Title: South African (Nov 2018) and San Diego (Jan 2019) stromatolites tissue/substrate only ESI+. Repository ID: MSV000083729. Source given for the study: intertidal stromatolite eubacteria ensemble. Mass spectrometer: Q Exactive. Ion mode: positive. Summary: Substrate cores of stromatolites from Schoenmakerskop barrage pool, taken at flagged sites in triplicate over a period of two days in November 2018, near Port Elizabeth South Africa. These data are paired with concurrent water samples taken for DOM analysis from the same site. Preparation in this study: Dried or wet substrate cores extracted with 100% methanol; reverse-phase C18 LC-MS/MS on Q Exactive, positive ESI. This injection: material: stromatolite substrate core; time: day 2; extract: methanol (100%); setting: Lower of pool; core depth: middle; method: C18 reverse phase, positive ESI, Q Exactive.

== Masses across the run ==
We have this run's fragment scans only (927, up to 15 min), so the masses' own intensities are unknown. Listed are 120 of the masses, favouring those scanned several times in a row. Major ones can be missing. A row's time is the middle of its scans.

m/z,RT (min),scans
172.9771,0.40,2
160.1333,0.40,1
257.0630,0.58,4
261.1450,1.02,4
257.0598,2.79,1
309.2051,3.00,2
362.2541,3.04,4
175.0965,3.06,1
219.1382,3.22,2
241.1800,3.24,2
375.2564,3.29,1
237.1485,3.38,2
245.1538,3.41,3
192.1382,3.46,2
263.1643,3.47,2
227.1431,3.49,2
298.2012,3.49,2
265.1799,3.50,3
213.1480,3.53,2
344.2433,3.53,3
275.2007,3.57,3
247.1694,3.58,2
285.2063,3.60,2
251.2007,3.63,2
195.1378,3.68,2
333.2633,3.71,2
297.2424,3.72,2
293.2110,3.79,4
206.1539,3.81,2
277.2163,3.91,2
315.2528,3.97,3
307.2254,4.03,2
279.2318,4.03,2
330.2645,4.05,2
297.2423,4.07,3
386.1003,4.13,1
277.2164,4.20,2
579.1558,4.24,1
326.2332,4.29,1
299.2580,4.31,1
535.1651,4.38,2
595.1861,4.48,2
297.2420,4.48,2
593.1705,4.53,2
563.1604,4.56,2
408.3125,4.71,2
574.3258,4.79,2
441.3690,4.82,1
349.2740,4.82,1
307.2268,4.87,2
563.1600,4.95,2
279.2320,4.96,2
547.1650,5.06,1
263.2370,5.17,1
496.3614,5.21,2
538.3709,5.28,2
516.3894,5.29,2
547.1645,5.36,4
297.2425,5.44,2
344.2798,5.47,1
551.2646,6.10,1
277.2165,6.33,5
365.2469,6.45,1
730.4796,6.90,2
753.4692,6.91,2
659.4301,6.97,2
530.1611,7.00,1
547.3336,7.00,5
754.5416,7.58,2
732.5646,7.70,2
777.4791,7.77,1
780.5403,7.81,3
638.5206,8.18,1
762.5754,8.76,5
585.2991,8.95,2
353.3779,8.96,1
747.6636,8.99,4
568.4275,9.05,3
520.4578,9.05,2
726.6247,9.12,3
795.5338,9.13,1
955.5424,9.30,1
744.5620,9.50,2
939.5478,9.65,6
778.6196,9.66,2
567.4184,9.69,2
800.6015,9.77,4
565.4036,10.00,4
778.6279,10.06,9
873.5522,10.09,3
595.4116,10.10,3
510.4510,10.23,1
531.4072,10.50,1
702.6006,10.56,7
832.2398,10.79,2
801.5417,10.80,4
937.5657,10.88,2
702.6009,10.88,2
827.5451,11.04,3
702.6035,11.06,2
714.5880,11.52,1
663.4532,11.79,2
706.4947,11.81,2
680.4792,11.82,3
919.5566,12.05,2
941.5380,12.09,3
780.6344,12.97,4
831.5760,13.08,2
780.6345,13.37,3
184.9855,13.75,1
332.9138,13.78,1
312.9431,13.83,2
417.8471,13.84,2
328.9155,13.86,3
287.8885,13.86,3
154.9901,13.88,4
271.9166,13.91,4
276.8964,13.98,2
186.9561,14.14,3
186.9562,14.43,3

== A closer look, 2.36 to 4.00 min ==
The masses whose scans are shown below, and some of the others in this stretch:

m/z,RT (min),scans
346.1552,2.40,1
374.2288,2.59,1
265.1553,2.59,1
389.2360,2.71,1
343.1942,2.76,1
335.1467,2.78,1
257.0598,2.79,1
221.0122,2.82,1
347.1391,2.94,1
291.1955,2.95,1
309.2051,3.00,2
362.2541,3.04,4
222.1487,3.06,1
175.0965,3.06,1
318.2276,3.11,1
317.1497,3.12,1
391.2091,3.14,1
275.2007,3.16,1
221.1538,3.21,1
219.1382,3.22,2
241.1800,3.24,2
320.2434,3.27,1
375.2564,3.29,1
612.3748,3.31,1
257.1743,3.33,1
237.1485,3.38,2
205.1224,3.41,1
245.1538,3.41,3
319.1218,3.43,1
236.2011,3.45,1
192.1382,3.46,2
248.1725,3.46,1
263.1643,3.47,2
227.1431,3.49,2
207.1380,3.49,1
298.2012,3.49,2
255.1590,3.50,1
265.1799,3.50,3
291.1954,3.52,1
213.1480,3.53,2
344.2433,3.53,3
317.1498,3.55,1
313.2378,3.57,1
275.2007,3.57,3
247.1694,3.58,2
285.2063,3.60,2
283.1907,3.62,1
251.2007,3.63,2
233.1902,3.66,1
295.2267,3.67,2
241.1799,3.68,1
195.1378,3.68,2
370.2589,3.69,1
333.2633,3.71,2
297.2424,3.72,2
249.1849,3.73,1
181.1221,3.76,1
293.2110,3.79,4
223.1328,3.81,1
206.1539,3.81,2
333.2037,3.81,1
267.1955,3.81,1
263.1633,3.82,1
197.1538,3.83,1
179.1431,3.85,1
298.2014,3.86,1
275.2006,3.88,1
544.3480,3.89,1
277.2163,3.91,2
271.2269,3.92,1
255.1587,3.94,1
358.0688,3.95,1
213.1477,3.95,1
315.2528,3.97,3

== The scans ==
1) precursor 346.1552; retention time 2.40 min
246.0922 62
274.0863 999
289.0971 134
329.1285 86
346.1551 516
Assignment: Likely formula C21H19N3O2 ([M+H]+, ion C21H20N3O2+).
Peaks: 246.0922: C17H12NO+; 274.0863: C18H12NO2+ (loss of C3H8N2); 289.0971: C18H13N2O2+ (loss of C3H7N); 329.1285: C21H17N2O2+ (loss of NH3); 346.1551: C21H20N3O2+ precursor

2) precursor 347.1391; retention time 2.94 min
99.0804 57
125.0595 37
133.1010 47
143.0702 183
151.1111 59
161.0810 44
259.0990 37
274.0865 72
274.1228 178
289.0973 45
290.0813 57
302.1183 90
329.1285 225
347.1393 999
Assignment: Level 4: C21H18N2O3 | [M+H]+.
Peaks: 99.0804: C6H11O+; 125.0595: C7H9O2+; 133.1010: C10H13+; 143.0702: C7H11O3+; 259.0990: C18H13NO+•; 274.0865: C18H12NO2+ (loss of C3H7NO); 274.1228: C19H16NO+ (loss of C2H3NO2); 289.0973: C18H13N2O2+ (loss of C3H6O); 290.0813: C18H12NO3+ (loss of C3H7N); 302.1183: C20H16NO2+ (loss of CH3NO); 329.1285: C21H17N2O2+ (loss of H2O); 347.1393: C21H19N2O3+ precursor

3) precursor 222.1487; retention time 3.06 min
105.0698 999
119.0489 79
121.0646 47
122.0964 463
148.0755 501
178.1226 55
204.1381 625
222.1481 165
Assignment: Composition C13H20NO2+; not identified further. Likely class: Fatty Acyls.
Peaks: 105.0698: C8H9+; 119.0489: C8H7O+; 121.0646: C8H9O+; 122.0964: C8H12N+; 148.0755: C9H10NO+ (loss of C4H10O); 178.1226: C11H16NO+ (loss of C2H4O); 204.1381: C13H18NO+ (loss of H2O); 222.1481: C13H20NO2+ precursor

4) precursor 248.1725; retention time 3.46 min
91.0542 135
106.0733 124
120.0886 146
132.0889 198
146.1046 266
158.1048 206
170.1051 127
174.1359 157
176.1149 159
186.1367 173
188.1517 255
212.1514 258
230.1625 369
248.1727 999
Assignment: Composition C16H23O2+; not identified further. The selected precursor is its M+1 isotope peak.

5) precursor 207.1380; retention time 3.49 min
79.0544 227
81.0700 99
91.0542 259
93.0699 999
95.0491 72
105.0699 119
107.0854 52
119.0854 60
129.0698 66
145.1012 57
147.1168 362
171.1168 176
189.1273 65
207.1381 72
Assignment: Composition C13H19O2+; not identified further.
Peaks: 79.0544: C6H7+; 81.0700: C6H9+; 91.0542: C7H7+; 93.0699: C7H9+; 95.0491: C6H7O+; 105.0699: C8H9+; 107.0854: C8H11+; 119.0854: C9H11+ (loss of C4H8O2); 129.0698: C10H9+; 145.1012: C11H13+ (loss of C2H6O2); 147.1168: C11H15+ (loss of C2H4O2); 171.1168: C13H15+ (loss of 2 H2O); 189.1273: C13H17O+ (loss of H2O); 207.1381: C13H19O2+ precursor

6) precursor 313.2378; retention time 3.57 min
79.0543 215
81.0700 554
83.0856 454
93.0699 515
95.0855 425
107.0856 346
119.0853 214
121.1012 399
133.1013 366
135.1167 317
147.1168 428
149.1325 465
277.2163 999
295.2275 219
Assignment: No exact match. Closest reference: FA 18:2;O3 ([M+H-H2O]+ 311.2217), shifted by +2.0157 (+H2). That gives C18H33O4+. Most simply two more hydrogens (a reduced form), position undetermined. Treat the relationship as a lead only.
Peaks: 79.0543: C6H7+; 81.0700: C6H9+; 83.0856: C6H11+; 93.0699: C7H9+; 95.0855: C7H11+; 107.0856: C8H11+; 119.0853: C9H11+; 133.1013: C10H13+; 135.1167: C10H15+; 147.1168: C11H15+; 149.1325: C11H17+; 277.2163: C18H29O2+ (loss of 2 H2O); 295.2275: C18H31O3+ (loss of H2O)

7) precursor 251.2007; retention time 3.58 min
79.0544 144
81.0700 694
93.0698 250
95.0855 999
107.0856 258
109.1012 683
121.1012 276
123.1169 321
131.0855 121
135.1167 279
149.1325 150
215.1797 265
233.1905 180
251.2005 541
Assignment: Composition C16H27O2+; not identified further. Likely class: Fatty Acyls.
Peaks: 79.0544: C6H7+; 81.0700: C6H9+; 93.0698: C7H9+; 95.0855: C7H11+; 107.0856: C8H11+; 109.1012: C8H13+; 123.1169: C9H15+; 131.0855: C10H11+; 135.1167: C10H15+; 149.1325: C11H17+; 215.1797: C16H23+ (loss of 2 H2O); 233.1905: C16H25O+ (loss of H2O); 251.2005: C16H27O2+ precursor

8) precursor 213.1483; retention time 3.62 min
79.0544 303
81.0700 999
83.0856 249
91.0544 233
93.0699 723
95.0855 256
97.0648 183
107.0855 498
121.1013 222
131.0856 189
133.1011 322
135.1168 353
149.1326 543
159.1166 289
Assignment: Composition C12H21O3+; not identified further.
Peaks: 79.0544: C6H7+; 81.0700: C6H9+; 83.0856: C6H11+; 91.0544: C7H7+; 93.0699: C7H9+; 95.0855: C7H11+; 97.0648: C6H9O+; 107.0855: C8H11+; 131.0856: C10H11+; 133.1011: C10H13+; 135.1168: C10H15+ (loss of C2H6O3); 149.1326: C11H17+ (loss of CH2O2 + H2O); 159.1166: C12H15+ (loss of 3 H2O)

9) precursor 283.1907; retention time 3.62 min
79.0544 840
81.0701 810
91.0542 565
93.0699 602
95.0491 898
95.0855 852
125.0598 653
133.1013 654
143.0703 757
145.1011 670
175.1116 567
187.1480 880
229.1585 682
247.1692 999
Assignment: Likely formula C16H26O4 ([M+H]+, ion C16H27O4+).
Peaks: 79.0544: C6H7+; 81.0701: C6H9+; 91.0542: C7H7+; 93.0699: C7H9+; 95.0491: C6H7O+; 95.0855: C7H11+; 125.0598: C7H9O2+; 133.1013: C10H13+; 143.0703: C7H11O3+; 145.1011: C11H13+; 187.1480: C14H19+; 229.1585: C16H21O+ (loss of 3 H2O); 247.1692: C16H23O2+ (loss of 2 H2O)

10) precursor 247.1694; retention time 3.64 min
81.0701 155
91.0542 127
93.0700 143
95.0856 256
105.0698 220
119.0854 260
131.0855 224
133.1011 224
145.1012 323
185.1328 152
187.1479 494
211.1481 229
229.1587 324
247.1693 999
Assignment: Appears at about the same time as scan 9, and together they fit one molecule, C16H26O4, as [M+H]+ there and [M+H-2H2O]+ here. The ion is then C16H23O2+.
Peaks: 81.0701: C6H9+; 91.0542: C7H7+; 93.0700: C7H9+; 95.0856: C7H11+; 105.0698: C8H9+; 119.0854: C9H11+; 131.0855: C10H11+; 133.1011: C10H13+; 145.1012: C11H13+; 185.1328: C14H17+ (loss of C2H6O2); 187.1479: C14H19+ (loss of C2H4O2); 211.1481: C16H19+ (loss of 2 H2O); 229.1587: C16H21O+ (loss of H2O); 247.1693: C16H23O2+ precursor

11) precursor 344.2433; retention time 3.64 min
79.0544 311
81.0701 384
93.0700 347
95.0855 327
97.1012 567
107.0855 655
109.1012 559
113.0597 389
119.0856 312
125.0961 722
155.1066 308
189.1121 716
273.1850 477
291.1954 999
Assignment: Likely formula C18H30O5 ([M+NH4]+, ion C18H34NO5+).
Peaks: 79.0544: C6H7+; 81.0701: C6H9+; 93.0700: C7H9+; 95.0855: C7H11+; 97.1012: C7H13+; 107.0855: C8H11+; 109.1012: C8H13+; 113.0597: C6H9O2+; 119.0856: C9H11+; 125.0961: C8H13O+; 155.1066: C9H15O2+; 189.1121: C9H17O4+; 273.1850: C18H25O2+; 291.1954: C18H27O3+ (loss of 2 H2O + NH3)

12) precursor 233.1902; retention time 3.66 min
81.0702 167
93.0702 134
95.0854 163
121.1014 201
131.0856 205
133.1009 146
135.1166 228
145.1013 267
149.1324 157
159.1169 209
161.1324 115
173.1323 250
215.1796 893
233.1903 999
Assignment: Composition C16H25O+; not identified further.
Peaks: 81.0702: C6H9+; 93.0702: C7H9+; 95.0854: C7H11+; 131.0856: C10H11+; 133.1009: C10H13+; 135.1166: C10H15+ (loss of C6H10O); 145.1013: C11H13+ (loss of C5H12O); 149.1324: C11H17+ (loss of C5H8O); 159.1169: C12H15+ (loss of C4H10O); 161.1324: C12H17+ (loss of C4H8O); 173.1323: C13H17+ (loss of C3H8O); 215.1796: C16H23+ (loss of H2O); 233.1903: C16H25O+ precursor

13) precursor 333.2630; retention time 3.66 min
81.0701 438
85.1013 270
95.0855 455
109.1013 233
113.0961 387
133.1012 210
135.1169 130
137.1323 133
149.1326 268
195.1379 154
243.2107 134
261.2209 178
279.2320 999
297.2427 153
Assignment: Likely formula C18H36O5 ([M+H]+, ion C18H37O5+). Likely class: Fatty Acyls.
Possible structures for C18H36O5 [M+H]+ (probability): CCCCCC(O)C(O)CC(O)CCCCCCCCC(=O)O (in silico) (0.05); 9,10,13-trihydroxystearic acid, CCCCCC(O)CCC(O)C(O)CCCCCCCC(=O)O (0.04); 9,12,13-trihydroxyoctadecanoic acid, CCCCCC(O)C(O)CCC(O)CCCCCCCC(=O)O (in silico) (0.03); none of these (0.88)
Peaks: 81.0701: C6H9+; 85.1013: C6H13+; 95.0855: C7H11+; 109.1013: C8H13+; 113.0961: C7H13O+; 133.1012: C10H13+; 135.1169: C10H15+; 137.1323: C10H17+; 149.1326: C11H17+; 243.2107: C18H27+; 261.2209: C18H29O+; 279.2320: C18H31O2+ (loss of 3 H2O); 297.2427: C18H33O3+ (loss of 2 H2O)

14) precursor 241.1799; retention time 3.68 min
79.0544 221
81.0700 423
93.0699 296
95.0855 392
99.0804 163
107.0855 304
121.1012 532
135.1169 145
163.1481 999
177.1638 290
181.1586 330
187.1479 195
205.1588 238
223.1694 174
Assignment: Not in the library, but it fragments like FA 12:1;O offset by +26.0157 = +C2H2. Ion C14H25O3+, neutral C14H24O3. The scaffold is a hypothesis.
Peaks: 79.0544: C6H7+; 81.0700: C6H9+; 93.0699: C7H9+; 95.0855: C7H11+; 99.0804: C6H11O+; 107.0855: C8H11+; 135.1169: C10H15+; 163.1481: C12H19+ (loss of C2H6O3); 181.1586: C12H21O+ (loss of C2H4O2); 187.1479: C14H19+ (loss of 3 H2O); 205.1588: C14H21O+ (loss of 2 H2O); 223.1694: C14H23O2+ (loss of H2O)

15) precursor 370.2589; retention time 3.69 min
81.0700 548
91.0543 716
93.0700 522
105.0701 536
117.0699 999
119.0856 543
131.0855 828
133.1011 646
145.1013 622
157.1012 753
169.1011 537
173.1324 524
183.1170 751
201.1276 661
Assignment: Composition C20H36NO5+; not identified further.
Peaks: 81.0700: C6H9+; 91.0543: C7H7+; 93.0700: C7H9+; 105.0701: C8H9+; 117.0699: C9H9+; 119.0856: C9H11+; 131.0855: C10H11+; 133.1011: C10H13+; 145.1013: C11H13+; 157.1012: C12H13+; 169.1011: C13H13+; 173.1324: C13H17+; 183.1170: C14H15+; 201.1276: C14H17O+

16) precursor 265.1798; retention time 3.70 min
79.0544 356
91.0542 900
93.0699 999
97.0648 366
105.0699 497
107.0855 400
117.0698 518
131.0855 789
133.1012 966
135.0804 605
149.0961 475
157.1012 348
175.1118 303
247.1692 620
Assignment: Composition C16H25O3+; not identified further.
Peaks: 79.0544: C6H7+; 91.0542: C7H7+; 93.0699: C7H9+; 97.0648: C6H9O+; 105.0699: C8H9+; 107.0855: C8H11+; 117.0698: C9H9+; 131.0855: C10H11+; 133.1012: C10H13+; 135.0804: C9H11O+; 149.0961: C10H13O+; 175.1118: C12H15O+ (loss of C4H10O2); 247.1692: C16H23O2+ (loss of H2O)

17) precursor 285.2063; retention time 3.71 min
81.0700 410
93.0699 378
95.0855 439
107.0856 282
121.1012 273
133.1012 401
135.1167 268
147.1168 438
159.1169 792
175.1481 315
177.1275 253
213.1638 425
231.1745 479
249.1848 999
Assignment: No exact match. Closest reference: FA 18:2;O3 ([M+H-H2O]+ 311.2217), shifted by -26.0157 (-C2H2). That gives C16H29O4+. The link is tentative.
Peaks: 81.0700: C6H9+; 93.0699: C7H9+; 95.0855: C7H11+; 107.0856: C8H11+; 133.1012: C10H13+; 135.1167: C10H15+; 147.1168: C11H15+; 213.1638: C16H21+; 231.1745: C16H23O+ (loss of 3 H2O); 249.1848: C16H25O2+ (loss of 2 H2O)

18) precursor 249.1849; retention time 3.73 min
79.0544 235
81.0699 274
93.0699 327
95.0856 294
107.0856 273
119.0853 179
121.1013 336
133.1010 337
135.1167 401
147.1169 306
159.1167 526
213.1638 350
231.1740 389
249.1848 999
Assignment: Composition C16H25O2+; not identified further.
Peaks: 79.0544: C6H7+; 81.0699: C6H9+; 93.0699: C7H9+; 95.0856: C7H11+; 107.0856: C8H11+; 119.0853: C9H11+; 133.1010: C10H13+; 135.1167: C10H15+; 147.1169: C11H15+; 159.1167: C12H15+ (loss of C4H10O2); 213.1638: C16H21+ (loss of 2 H2O); 231.1740: C16H23O+ (loss of H2O); 249.1848: C16H25O2+ precursor

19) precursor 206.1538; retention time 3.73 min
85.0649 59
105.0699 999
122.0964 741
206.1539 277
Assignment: Likely formula C13H19NO ([M+H]+, ion C13H20NO+). Likely class: Fatty Acyls.
Possible structures for C13H19NO [M+H]+ (probability): N-(2-phenylethyl)pentanamide, CCCCC(=O)NCCc1ccccc1 (0.19); 3-methyl-n-(2-phenylethyl)butanamide, CC(C)CC(=O)NCCc1ccccc1 (0.19); 2-Methylbutyric acid 2-phenylethylamide, CCC(C)C(=O)NCCc1ccccc1 (0.03); none of these (0.59)
Peaks: 85.0649: C5H9O+; 105.0699: C8H9+; 122.0964: C8H12N+ (loss of C5H8O); 206.1539: C13H20NO+ precursor

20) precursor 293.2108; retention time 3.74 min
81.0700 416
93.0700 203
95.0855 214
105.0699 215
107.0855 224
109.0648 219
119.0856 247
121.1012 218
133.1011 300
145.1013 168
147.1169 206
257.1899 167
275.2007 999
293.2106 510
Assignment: Composition C18H29O3+; not identified further. Likely class: Fatty Acyls.
Peaks: 81.0700: C6H9+; 93.0700: C7H9+; 95.0855: C7H11+; 105.0699: C8H9+; 107.0855: C8H11+; 109.0648: C7H9O+; 119.0856: C9H11+; 133.1011: C10H13+; 145.1013: C11H13+; 147.1169: C11H15+; 257.1899: C18H25O+ (loss of 2 H2O); 275.2007: C18H27O2+ (loss of H2O); 293.2106: C18H29O3+ precursor

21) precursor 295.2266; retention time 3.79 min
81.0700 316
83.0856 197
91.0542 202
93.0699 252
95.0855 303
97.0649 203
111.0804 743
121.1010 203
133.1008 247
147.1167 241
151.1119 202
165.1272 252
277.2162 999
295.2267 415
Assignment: Composition C18H31O3+; not identified further.
Peaks: 81.0700: C6H9+; 83.0856: C6H11+; 91.0542: C7H7+; 93.0699: C7H9+; 95.0855: C7H11+; 97.0649: C6H9O+; 111.0804: C7H11O+; 133.1008: C10H13+; 147.1167: C11H15+; 151.1119: C10H15O+; 165.1272: C11H17O+; 277.2162: C18H29O2+ (loss of H2O); 295.2267: C18H31O3+ precursor

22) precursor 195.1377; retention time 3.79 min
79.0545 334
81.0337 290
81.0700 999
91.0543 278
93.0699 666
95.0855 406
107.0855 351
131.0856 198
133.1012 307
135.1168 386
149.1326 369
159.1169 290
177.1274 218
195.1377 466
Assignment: Composition C12H19O2+; not identified further.
Peaks: 79.0545: C6H7+; 81.0337: C5H5O+; 81.0700: C6H9+; 91.0543: C7H7+; 93.0699: C7H9+; 95.0855: C7H11+; 107.0855: C8H11+ (loss of C4H8O2); 131.0856: C10H11+; 133.1012: C10H13+ (loss of C2H6O2); 135.1168: C10H15+ (loss of C2H4O2); 149.1326: C11H17+ (loss of CH2O2); 159.1169: C12H15+ (loss of 2 H2O); 177.1274: C12H17O+ (loss of H2O); 195.1377: C12H19O2+ precursor

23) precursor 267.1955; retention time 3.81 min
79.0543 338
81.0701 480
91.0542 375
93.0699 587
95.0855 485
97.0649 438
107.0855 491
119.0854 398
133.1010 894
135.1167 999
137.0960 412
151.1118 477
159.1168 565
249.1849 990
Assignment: Likely formula C16H26O3 ([M+H]+, ion C16H27O3+).
Possible structures for C16H26O3 [M+H]+ (probability): 9-(5-propylfuran-2-yl)nonanoic acid, CCCc1ccc(CCCCCCCCC(=O)O)o1 (0.23); 5-Butyl-2-furanoctanoic acid, CCCCc1ccc(CCCCCCCC(=O)O)o1 (0.13); none of these (0.64)
Peaks: 79.0543: C6H7+; 81.0701: C6H9+; 91.0542: C7H7+; 93.0699: C7H9+; 95.0855: C7H11+; 97.0649: C6H9O+; 107.0855: C8H11+; 119.0854: C9H11+; 133.1010: C10H13+; 135.1167: C10H15+; 137.0960: C9H13O+; 151.1118: C10H15O+; 249.1849: C16H25O2+ (loss of H2O)

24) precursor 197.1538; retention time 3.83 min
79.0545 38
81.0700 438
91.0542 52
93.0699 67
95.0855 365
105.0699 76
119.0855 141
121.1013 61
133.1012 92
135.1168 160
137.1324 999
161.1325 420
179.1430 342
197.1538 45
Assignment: Composition C12H21O2+; not identified further.
Peaks: 81.0700: C6H9+; 91.0542: C7H7+; 93.0699: C7H9+; 95.0855: C7H11+; 105.0699: C8H9+; 119.0855: C9H11+; 133.1012: C10H13+; 135.1168: C10H15+ (loss of C2H6O2); 137.1324: C10H17+ (loss of C2H4O2); 161.1325: C12H17+ (loss of 2 H2O); 179.1430: C12H19O+ (loss of H2O); 197.1538: C12H21O2+ precursor

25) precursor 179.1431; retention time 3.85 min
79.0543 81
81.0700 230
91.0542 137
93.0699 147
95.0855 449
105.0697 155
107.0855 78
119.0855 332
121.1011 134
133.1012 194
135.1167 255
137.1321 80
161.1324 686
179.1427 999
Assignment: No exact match. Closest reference: 10-Hydroxydecanoic acid, O=C(O)CCCCCCCCCO ([M+H-2H2O]+ 153.1274), shifted by +26.0157 (+C2H2). Ion formula C12H19O+. Probably C2H2 more (two carbons and a double bond); the site is not known. Treat the relationship as a lead only.
Peaks: 79.0543: C6H7+; 81.0700: C6H9+ (loss of C6H10O); 91.0542: C7H7+ (loss of C5H12O); 93.0699: C7H9+ (loss of C5H10O); 95.0855: C7H11+ (loss of C5H8O); 105.0697: C8H9+ (loss of C4H10O); 107.0855: C8H11+ (loss of C4H8O); 119.0855: C9H11+ (loss of C3H8O); 133.1012: C10H13+ (loss of C2H6O); 135.1167: C10H15+ (loss of C2H4O); 137.1321: C10H17+ (loss of C2H2O); 161.1324: C12H17+ (loss of H2O); 179.1427: C12H19O+ precursor

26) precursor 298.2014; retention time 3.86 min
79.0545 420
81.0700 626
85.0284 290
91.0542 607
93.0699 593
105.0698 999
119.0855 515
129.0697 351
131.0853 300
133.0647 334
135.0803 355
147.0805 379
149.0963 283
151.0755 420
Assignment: Composition C16H28NO4+; not identified further.
Peaks: 79.0545: C6H7+; 81.0700: C6H9+; 85.0284: C4H5O2+; 91.0542: C7H7+; 93.0699: C7H9+; 105.0698: C8H9+; 119.0855: C9H11+; 129.0697: C10H9+; 131.0853: C10H11+; 133.0647: C9H9O+; 135.0803: C9H11O+; 147.0805: C10H11O+; 149.0963: C10H13O+; 151.0755: C9H11O2+

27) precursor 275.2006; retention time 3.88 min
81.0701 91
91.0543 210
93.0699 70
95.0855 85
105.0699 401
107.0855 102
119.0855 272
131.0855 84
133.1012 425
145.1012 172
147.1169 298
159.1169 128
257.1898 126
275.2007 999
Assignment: Composition C18H27O2+; not identified further. Likely class: Fatty Acyls.
Peaks: 81.0701: C6H9+; 91.0543: C7H7+; 93.0699: C7H9+; 95.0855: C7H11+; 105.0699: C8H9+; 107.0855: C8H11+; 119.0855: C9H11+; 131.0855: C10H11+; 133.1012: C10H13+; 145.1012: C11H13+; 147.1169: C11H15+; 159.1169: C12H15+; 257.1898: C18H25O+ (loss of H2O); 275.2007: C18H27O2+ precursor

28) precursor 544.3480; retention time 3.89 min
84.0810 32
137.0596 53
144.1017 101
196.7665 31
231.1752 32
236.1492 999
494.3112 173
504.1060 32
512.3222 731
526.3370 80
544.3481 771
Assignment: Ion C28H50NO9+; neutral C28H49NO9, RDBE 5; structure open.
Peaks: 137.0596: C8H9O2+; 144.1017: C7H14NO2+; 236.1492: C10H22NO5+; 494.3112: C27H44NO7+; 512.3222: C27H46NO8+ (loss of CH4O); 526.3370: C28H48NO8+ (loss of H2O); 544.3481: C28H50NO9+ precursor

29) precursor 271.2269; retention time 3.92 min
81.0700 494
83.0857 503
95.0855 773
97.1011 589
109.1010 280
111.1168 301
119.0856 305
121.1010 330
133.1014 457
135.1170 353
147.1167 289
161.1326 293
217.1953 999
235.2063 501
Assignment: Level 3: related to the [M+H]+ ion of 12-Hydroxy lauric acid, O=C(O)CCCCCCCCCCCO, with +C4H6 (+54.0470 Da). Likely C16H30O3, observed as [M+H]+. The link is tentative.
Peaks: 81.0700: C6H9+; 83.0857: C6H11+; 95.0855: C7H11+; 97.1011: C7H13+; 109.1010: C8H13+; 111.1168: C8H15+; 133.1014: C10H13+; 135.1170: C10H15+; 147.1167: C11H15+; 217.1953: C16H25+ (loss of 3 H2O); 235.2063: C16H27O+ (loss of 2 H2O)

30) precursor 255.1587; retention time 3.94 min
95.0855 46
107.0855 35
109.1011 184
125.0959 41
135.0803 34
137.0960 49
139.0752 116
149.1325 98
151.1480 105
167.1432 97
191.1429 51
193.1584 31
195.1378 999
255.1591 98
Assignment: Composition C14H23O4+; not identified further.
Peaks: 95.0855: C7H11+; 109.1011: C8H13+; 125.0959: C8H13O+; 137.0960: C9H13O+; 139.0752: C8H11O2+; 149.1325: C11H17+; 151.1480: C11H19+; 167.1432: C11H19O+ (loss of C3H4O3); 191.1429: C13H19O+ (loss of CH2O2 + H2O); 195.1378: C12H19O2+ (loss of C2H4O2); 255.1591: C14H23O4+ precursor

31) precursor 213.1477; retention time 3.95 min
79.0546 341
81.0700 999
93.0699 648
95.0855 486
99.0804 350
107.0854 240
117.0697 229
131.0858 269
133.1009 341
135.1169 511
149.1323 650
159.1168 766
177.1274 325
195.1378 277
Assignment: Composition C12H21O3+; not identified further.
Possible structures for C12H22O4 [M+H-H2O]+ (probability): Dodecanedioic acid, O=C(O)CCCCCCCCCCC(=O)O (0.13); none of these (0.87)
Peaks: 79.0546: C6H7+; 81.0700: C6H9+; 93.0699: C7H9+; 95.0855: C7H11+; 99.0804: C6H11O+; 107.0854: C8H11+; 117.0697: C9H9+; 131.0858: C10H11+; 133.1009: C10H13+; 135.1169: C10H15+ (loss of C2H6O3); 149.1323: C11H17+ (loss of CH2O2 + H2O); 159.1168: C12H15+ (loss of 3 H2O); 177.1274: C12H17O+ (loss of 2 H2O); 195.1378: C12H19O2+ (loss of H2O)

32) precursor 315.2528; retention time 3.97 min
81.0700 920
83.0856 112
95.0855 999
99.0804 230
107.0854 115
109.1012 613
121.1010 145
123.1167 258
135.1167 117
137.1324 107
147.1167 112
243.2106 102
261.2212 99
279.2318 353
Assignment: Likely formula C18H34O4 ([M+H]+, ion C18H35O4+).
Possible structures for C18H34O4 [M+H]+ (probability): 18-hydroxy-(9,10)-epoxy-octadecanoate, O=C(O)CCCCCCCC1OC1CCCCCCCCO (0.10); none of these (0.90)
Peaks: 81.0700: C6H9+; 83.0856: C6H11+; 95.0855: C7H11+; 99.0804: C6H11O+; 107.0854: C8H11+; 109.1012: C8H13+; 123.1167: C9H15+; 135.1167: C10H15+; 137.1324: C10H17+; 147.1167: C11H15+; 243.2106: C18H27+; 261.2212: C18H29O+ (loss of 3 H2O); 279.2318: C18H31O2+ (loss of 2 H2O)

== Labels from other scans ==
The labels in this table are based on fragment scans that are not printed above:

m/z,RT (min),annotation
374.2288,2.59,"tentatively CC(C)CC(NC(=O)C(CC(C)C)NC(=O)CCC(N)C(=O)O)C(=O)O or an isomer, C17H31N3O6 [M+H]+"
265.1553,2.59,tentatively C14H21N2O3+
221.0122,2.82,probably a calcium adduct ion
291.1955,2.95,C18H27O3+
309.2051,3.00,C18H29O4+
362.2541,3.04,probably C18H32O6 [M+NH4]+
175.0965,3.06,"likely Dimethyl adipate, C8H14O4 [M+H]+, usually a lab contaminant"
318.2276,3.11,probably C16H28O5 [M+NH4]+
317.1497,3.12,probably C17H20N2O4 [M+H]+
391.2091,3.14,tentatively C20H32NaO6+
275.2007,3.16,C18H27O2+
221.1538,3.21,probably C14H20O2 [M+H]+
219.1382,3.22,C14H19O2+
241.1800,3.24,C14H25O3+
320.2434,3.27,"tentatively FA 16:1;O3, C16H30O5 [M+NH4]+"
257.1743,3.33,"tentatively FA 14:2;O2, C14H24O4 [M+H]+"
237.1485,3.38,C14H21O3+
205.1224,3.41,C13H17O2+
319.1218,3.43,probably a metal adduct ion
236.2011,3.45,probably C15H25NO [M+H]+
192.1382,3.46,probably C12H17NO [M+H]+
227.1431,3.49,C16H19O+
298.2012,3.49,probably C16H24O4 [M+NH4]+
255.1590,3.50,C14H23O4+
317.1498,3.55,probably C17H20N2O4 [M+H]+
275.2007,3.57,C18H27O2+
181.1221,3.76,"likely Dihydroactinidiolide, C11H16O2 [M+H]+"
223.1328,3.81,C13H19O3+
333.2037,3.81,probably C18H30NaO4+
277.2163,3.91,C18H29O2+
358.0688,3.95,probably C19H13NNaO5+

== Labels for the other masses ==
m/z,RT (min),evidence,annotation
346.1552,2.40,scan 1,probably C21H19N3O2 [M+H]+
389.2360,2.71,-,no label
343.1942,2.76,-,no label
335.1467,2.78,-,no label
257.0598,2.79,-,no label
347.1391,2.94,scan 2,probably C21H18N2O3 [M+H]+
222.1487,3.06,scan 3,C13H20NO2+
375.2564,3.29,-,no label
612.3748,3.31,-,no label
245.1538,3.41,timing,probably [M+H-2H2O]+ of the molecule that gives 298.2012 (C16H24O4)
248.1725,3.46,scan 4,perhaps an isotope peak of C16H23O2+
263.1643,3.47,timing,probably [M+H-H2O]+ of the molecule that gives 298.2012 (C16H24O4)
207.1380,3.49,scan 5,C13H19O2+
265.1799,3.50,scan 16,C16H25O3+
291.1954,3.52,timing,probably [M+H-2H2O]+ of the molecule that gives 344.2433 (C18H30O5)
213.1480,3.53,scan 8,C12H21O3+
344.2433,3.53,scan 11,probably C18H30O5 [M+NH4]+
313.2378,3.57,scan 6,C18H33O4+
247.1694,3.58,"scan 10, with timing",probably [M+H-2H2O]+ of the molecule that gives 283.1907 (C16H26O4)
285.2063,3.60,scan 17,C16H29O4+
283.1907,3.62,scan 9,probably C16H26O4 [M+H]+
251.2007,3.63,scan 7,C16H27O2+
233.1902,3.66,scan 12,C16H25O+
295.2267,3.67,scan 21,C18H31O3+
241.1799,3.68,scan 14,C14H25O3+
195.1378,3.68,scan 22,C12H19O2+
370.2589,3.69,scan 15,C20H36NO5+
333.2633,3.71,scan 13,probably C18H36O5 [M+H]+
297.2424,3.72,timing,probably [M+H-2H2O]+ of the molecule that gives 333.2633 (C18H36O5)
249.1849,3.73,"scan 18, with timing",probably [M+H-H2O]+ of the molecule that gives 267.1955 (C16H26O3)
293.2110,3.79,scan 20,C18H29O3+
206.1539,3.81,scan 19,probably C13H19NO [M+H]+
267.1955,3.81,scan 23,probably C16H26O3 [M+H]+
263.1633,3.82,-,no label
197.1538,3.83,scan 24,C12H21O2+
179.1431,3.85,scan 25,C12H19O+
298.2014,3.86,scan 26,C16H28NO4+
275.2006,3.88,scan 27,C18H27O2+
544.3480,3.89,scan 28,C28H50NO9+
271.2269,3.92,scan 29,probably C16H30O3 [M+H]+
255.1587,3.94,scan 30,C14H23O4+
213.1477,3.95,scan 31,C12H21O3+
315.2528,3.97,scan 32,probably C18H34O4 [M+H]+

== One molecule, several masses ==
- At 3.49 min, 3 masses probably come from one molecule, C16H24O4: 298.2012 [M+NH4]+, 263.1643 [M+H-H2O]+ and 245.1538 [M+H-2H2O]+.
- At 3.53 min, 2 masses probably come from one molecule, C18H30O5: 344.2433 [M+NH4]+ and 291.1954 [M+H-2H2O]+.
- At 3.62 min, 2 masses probably come from one molecule, C16H26O4: 283.1907 [M+H]+ and 247.1694 [M+H-2H2O]+.
- At 3.71 min, 2 masses probably come from one molecule, C18H36O5: 333.2633 [M+H]+ and 297.2424 [M+H-2H2O]+.
- At 3.81 min, 2 masses probably come from one molecule, C16H26O3: 267.1955 [M+H]+ and 249.1849 [M+H-H2O]+.